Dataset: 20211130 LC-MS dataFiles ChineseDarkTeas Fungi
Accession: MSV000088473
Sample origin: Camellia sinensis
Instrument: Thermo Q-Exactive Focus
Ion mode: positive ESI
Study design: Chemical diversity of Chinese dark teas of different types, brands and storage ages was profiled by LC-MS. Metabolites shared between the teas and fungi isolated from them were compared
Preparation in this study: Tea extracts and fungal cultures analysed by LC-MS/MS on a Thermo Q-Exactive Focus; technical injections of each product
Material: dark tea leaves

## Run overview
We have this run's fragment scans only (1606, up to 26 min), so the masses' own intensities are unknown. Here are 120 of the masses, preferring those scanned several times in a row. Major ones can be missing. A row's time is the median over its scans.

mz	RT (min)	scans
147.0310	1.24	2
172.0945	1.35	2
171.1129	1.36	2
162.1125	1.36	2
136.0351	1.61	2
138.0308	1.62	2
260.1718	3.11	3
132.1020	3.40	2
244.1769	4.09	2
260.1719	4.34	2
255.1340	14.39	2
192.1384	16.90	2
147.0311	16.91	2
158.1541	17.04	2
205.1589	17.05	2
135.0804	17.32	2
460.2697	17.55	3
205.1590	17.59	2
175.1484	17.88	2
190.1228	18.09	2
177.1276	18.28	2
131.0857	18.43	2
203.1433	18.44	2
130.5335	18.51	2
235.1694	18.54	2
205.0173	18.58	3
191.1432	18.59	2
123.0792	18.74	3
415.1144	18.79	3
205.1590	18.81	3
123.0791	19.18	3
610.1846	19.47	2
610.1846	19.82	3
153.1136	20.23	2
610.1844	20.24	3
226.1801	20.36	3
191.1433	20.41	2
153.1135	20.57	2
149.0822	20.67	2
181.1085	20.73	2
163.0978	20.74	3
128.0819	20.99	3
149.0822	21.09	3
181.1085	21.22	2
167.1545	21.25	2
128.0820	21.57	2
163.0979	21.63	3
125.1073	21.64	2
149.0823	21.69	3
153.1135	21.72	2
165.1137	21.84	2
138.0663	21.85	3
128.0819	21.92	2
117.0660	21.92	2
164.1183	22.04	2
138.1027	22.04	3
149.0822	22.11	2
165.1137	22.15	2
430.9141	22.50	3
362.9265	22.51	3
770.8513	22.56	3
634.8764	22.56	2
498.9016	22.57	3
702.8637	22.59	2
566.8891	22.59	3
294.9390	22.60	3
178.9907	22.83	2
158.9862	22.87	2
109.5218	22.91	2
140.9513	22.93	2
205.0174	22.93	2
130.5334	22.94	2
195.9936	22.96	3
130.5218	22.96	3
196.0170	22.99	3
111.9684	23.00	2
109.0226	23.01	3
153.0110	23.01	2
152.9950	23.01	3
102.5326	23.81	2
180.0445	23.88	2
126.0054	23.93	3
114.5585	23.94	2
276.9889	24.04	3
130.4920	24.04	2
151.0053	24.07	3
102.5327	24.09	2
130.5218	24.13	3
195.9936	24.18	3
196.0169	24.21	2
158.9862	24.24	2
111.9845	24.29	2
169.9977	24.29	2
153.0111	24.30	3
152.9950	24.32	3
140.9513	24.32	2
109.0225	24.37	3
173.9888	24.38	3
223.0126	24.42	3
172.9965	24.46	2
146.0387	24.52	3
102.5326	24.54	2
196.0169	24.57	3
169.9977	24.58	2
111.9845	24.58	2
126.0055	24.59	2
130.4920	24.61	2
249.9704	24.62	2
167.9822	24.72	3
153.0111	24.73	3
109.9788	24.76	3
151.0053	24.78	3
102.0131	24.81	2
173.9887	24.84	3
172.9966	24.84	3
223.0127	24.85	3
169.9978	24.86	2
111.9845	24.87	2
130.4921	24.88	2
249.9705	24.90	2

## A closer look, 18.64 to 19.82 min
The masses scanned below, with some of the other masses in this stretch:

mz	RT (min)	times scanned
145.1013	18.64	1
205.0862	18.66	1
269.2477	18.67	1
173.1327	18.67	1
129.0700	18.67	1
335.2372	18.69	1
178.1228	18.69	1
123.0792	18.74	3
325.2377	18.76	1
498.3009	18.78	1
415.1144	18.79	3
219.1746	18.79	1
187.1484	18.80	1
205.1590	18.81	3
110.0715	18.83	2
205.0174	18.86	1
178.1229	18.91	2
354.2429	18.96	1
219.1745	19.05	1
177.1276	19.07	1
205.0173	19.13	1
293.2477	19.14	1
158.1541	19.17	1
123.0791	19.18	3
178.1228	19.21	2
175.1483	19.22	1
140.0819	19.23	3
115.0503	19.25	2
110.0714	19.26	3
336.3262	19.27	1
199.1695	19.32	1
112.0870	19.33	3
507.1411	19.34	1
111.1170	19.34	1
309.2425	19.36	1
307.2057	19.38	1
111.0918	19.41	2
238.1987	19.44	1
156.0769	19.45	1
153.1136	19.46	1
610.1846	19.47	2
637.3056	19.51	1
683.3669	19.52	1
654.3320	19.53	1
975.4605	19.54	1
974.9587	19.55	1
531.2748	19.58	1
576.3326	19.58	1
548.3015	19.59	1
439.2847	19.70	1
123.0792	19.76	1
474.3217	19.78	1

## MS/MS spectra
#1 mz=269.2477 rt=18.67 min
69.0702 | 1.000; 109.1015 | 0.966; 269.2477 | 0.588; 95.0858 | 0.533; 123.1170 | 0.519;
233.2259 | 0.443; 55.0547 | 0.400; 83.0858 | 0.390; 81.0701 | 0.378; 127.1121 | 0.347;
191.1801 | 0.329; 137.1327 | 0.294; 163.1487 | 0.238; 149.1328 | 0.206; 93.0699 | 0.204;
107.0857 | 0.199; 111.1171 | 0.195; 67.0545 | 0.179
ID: Ion C17H33O2+, likely [M+H]+ of C17H32O2; structure open.
Possible structures for C17H32O2 [M+H]+ (probability):
CC(O)CC1C(C)(O)CCC2C(C)(C)CCCC21C: 0.16
none of these: 0.84

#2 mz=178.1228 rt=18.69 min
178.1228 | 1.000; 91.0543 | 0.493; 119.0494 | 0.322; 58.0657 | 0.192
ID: Ion C11H16NO+, likely [M+H]+ of C11H15NO; structure open.

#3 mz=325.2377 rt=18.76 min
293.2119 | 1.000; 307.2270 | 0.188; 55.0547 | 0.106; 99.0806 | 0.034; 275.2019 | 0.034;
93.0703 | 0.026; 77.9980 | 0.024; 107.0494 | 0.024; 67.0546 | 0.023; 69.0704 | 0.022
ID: A weak lead: FA 18:3;O2 methyl ester, C19H32O4, [M+H]+.

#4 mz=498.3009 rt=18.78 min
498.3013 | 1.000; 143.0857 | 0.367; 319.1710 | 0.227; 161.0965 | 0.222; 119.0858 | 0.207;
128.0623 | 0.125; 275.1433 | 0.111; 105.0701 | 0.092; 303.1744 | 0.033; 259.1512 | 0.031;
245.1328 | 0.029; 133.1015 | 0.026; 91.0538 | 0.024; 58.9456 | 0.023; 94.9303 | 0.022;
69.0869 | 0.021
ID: Fragments with one fitting formula: 143.0857 C11H11+, 133.1015 C10H13+, 119.0858 C9H11+, 105.0701 C8H9+.

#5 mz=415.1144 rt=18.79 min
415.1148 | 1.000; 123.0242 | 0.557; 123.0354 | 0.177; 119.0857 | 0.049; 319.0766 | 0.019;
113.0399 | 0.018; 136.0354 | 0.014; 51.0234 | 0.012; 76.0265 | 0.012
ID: Ion C26H17F2O3+, likely [M+H]+ of C26H16F2O3; structure open. Likely class: Benzene and substituted derivatives.
Possible structures for C26H16F2O3 [M+H]+ (probability):
O=C(c1ccc(F)cc1)c1ccc(Oc2ccc(C(=O)c3ccc(F)cc3)cc2)cc1: 0.49
O=C(c1ccc(Oc2ccc(C(=O)c3cccc(F)c3)cc2)cc1)c1cccc(F)c1: 0.05
none of these: 0.46

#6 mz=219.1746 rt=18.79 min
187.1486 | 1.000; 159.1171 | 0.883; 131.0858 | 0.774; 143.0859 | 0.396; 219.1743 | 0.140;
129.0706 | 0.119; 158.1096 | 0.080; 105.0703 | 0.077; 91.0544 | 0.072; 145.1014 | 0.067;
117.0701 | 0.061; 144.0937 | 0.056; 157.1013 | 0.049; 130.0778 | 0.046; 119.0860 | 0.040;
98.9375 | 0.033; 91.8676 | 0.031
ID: The ion is C15H23O+.

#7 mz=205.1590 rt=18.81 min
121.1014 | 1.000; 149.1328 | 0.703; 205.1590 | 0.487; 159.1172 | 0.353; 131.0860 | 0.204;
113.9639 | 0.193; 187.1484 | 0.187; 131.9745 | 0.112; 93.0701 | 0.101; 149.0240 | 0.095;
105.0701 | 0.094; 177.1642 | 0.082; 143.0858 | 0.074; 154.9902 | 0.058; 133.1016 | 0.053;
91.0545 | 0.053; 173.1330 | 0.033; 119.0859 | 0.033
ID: The ion is C14H21O+.

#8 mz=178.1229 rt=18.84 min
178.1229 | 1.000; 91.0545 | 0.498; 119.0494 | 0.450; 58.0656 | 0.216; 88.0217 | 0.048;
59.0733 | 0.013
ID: The ion is C11H16NO+.
Possible structures for C11H16NO [M]+ (probability):
(3-formylphenyl)methyl-trimethylazanium, C[N+](C)(C)Cc1cccc(C=O)c1: 0.34
(2-formylphenyl)methyl-trimethylazanium, C[N+](C)(C)Cc1ccccc1C=O: 0.27
trimethyl(phenacyl)azanium, C[N+](C)(C)CC(=O)c1ccccc1: 0.16
(4-formylphenyl)methyl-trimethylazanium, C[N+](C)(C)Cc1ccc(C=O)cc1: 0.04
none of these: 0.19

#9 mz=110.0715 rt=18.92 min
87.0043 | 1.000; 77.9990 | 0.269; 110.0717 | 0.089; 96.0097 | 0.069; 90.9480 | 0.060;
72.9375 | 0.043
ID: Tentative composition C5H8N3+. This scan alone may not settle the call. Much of the strong signal is not assigned to this ion.

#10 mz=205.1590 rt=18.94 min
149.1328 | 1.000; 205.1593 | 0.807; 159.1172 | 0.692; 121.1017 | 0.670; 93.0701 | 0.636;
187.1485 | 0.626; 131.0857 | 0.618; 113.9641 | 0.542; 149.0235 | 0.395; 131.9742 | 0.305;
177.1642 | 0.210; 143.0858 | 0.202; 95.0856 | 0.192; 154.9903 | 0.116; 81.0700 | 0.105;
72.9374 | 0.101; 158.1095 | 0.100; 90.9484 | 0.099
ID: The ion is C14H21O+.

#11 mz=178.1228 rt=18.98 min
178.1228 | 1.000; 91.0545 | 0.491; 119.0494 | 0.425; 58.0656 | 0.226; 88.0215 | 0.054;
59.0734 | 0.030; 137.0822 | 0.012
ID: The ion is C11H16NO+.
Possible structures for C11H16NO [M]+ (probability):
trimethyl(phenacyl)azanium, C[N+](C)(C)CC(=O)c1ccccc1: 0.45
(4-formylphenyl)methyl-trimethylazanium, C[N+](C)(C)Cc1ccc(C=O)cc1: 0.07
trimethyl-(2-oxo-1-phenylethyl)azanium, C[N+](C)(C)C(C=O)c1ccccc1: 0.04
none of these: 0.44

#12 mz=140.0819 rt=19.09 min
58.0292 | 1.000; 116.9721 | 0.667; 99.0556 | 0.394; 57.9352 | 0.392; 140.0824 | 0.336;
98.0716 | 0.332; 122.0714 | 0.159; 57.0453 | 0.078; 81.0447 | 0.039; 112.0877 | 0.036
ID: The ion is C6H10N3O+.

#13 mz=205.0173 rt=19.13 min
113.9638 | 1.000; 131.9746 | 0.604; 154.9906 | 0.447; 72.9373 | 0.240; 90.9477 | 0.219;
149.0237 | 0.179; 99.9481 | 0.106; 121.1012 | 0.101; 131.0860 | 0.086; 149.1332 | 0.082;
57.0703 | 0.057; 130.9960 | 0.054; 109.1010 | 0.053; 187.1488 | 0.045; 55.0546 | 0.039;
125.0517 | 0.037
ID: Likely inorganic or metal-containing ion.

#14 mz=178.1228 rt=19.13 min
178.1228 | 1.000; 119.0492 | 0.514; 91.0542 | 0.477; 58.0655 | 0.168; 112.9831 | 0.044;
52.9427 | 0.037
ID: Ion C11H16NO+, likely [M+H]+ of C11H15NO; structure open.
Possible structures for C11H16NO [M]+ (probability):
trimethyl(phenacyl)azanium, C[N+](C)(C)CC(=O)c1ccccc1: 0.14
none of these: 0.86

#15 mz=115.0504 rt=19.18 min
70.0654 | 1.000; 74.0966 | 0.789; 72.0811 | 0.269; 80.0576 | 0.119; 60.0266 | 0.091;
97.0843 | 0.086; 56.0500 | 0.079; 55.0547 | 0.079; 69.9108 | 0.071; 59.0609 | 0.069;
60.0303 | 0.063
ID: Tentative composition C4H7N2O2+. This scan alone may not settle the call.

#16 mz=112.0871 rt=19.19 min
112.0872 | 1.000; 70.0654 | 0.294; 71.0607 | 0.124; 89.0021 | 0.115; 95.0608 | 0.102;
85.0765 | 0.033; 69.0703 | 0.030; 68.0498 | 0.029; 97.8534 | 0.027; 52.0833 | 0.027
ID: The ion is C5H10N3+.

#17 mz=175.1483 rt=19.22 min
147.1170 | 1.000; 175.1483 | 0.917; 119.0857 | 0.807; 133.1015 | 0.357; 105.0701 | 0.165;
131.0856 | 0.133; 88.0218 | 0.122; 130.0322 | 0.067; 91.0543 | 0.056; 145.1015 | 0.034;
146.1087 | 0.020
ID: The ion is C13H19+.

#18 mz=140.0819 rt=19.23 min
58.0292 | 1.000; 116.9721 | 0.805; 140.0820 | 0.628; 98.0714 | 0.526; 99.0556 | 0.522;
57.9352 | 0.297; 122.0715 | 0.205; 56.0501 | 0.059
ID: The ion is C6H10N3O+.

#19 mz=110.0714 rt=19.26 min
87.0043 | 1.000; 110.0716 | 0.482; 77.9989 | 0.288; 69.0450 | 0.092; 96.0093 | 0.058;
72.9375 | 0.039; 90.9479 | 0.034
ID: Ion C5H8N3+, likely [M+H]+ of C5H7N3; structure open. Much of the strong signal is not assigned to this ion.

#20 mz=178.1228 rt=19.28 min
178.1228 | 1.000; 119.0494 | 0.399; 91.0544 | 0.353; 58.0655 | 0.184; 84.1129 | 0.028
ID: The ion is C11H16NO+. Likely class: Benzene and substituted derivatives.
Possible structures for C11H16NO [M]+ (probability):
(3-formylphenyl)methyl-trimethylazanium, C[N+](C)(C)Cc1cccc(C=O)c1: 0.34
(2-formylphenyl)methyl-trimethylazanium, C[N+](C)(C)Cc1ccccc1C=O: 0.27
trimethyl(phenacyl)azanium, C[N+](C)(C)CC(=O)c1ccccc1: 0.16
(4-formylphenyl)methyl-trimethylazanium, C[N+](C)(C)Cc1ccc(C=O)cc1: 0.04
none of these: 0.19

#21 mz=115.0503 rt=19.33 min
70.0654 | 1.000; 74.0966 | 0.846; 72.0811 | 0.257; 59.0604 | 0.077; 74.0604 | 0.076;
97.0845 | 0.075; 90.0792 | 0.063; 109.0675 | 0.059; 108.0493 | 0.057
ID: The ion is C4H7N2O2+.

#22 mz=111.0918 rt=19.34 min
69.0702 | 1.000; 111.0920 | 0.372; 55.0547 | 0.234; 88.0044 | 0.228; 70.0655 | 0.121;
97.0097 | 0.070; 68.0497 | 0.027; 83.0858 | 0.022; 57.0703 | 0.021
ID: Tentative composition C6H11N2+.

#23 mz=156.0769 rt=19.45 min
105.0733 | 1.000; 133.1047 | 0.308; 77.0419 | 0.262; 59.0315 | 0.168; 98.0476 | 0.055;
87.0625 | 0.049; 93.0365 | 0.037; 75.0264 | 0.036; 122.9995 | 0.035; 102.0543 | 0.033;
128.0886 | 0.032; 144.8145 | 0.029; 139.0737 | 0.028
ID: Tentative composition C6H10N3O2+. This scan alone may not settle the call. Much of the strong signal is not assigned to this ion.

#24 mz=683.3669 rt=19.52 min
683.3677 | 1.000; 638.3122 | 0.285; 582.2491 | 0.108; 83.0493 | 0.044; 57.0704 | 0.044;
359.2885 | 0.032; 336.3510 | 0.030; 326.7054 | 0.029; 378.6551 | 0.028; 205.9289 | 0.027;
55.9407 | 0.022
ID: Fragments with one fitting formula: 83.0493 C5H7O+, 57.0704 C4H9+.

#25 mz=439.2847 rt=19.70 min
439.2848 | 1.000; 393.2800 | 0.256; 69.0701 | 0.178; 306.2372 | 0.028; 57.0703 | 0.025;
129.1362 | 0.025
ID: Tentative composition C28H39O4+.

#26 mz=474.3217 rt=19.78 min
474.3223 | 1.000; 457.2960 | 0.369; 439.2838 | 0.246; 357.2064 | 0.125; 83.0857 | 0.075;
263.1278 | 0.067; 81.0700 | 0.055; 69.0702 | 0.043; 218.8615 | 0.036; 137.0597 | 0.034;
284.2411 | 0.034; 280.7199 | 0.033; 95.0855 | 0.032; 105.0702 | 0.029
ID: The ion is C28H44NO5+.

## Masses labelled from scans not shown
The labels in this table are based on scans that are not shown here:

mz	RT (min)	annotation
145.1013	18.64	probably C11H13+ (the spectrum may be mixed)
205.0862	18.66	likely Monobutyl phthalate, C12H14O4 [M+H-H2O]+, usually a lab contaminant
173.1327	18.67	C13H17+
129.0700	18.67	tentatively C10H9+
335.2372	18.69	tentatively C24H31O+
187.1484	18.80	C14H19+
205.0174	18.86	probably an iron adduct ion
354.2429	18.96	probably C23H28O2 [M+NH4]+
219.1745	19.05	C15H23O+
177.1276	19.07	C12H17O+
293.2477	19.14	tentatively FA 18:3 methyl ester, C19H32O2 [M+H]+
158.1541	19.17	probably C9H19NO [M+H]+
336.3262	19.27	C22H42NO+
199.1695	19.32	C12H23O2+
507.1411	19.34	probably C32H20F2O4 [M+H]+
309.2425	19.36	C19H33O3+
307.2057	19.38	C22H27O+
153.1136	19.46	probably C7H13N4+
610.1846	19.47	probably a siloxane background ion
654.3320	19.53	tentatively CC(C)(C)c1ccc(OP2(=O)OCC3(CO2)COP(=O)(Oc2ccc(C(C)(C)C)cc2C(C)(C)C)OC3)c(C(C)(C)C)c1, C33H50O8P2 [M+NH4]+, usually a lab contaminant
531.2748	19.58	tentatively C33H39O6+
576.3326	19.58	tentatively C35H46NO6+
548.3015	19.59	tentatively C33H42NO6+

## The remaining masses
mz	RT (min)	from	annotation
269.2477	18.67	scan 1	probably C17H32O2 [M+H]+
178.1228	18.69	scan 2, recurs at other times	probably C11H15NO [M+H]+ (perhaps background, or a peak's tail)
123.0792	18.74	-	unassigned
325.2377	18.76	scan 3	tentatively FA 18:3;O2 methyl ester, C19H32O4 [M+H]+
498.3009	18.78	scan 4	unassigned
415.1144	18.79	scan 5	probably C26H16F2O3 [M+H]+
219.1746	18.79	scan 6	C15H23O+
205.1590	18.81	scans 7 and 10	C14H21O+
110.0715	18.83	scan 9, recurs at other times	tentatively C5H8N3+ (the spectrum may be mixed) (perhaps background, or a peak's tail)
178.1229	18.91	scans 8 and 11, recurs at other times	C11H16NO+ (perhaps background, or a peak's tail)
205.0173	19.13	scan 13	probably an inorganic or metal-containing ion
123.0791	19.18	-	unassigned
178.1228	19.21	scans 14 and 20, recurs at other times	probably C11H15NO [M+H]+ (perhaps background, or a peak's tail)
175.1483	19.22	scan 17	C13H19+
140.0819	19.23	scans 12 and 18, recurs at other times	C6H10N3O+ (perhaps background, or a peak's tail)
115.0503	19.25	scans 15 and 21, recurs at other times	tentatively C4H7N2O2+ (perhaps background, or a peak's tail)
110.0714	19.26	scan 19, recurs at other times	probably C5H7N3 [M+H]+ (the spectrum may be mixed) (perhaps background, or a peak's tail)
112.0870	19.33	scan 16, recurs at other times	C5H10N3+ (perhaps background, or a peak's tail)
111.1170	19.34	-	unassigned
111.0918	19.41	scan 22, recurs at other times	tentatively C6H11N2+ (perhaps background, or a peak's tail)
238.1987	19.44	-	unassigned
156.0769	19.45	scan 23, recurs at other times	tentatively C6H10N3O2+ (the spectrum may be mixed) (perhaps background, or a peak's tail)
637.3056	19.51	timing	probably [M+H]+ of the molecule that gives 654.3320 (C33H50O8P2), usually a lab contaminant
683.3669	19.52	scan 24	unassigned
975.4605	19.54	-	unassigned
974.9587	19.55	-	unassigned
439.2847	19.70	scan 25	tentatively C28H39O4+
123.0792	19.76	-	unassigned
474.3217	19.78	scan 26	C28H44NO5+

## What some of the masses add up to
- At 19.53 min, 2 masses probably come from one molecule, tentatively CC(C)(C)c1ccc(OP2(=O)OCC3(CO2)COP(=O)(Oc2ccc(C(C)(C)C)cc2C(C)(C)C)OC3)c(C(C)(C)C)c1 (C33H50O8P2), usually a lab contaminant: 654.3320 [M+NH4]+ and 637.3056 [M+H]+.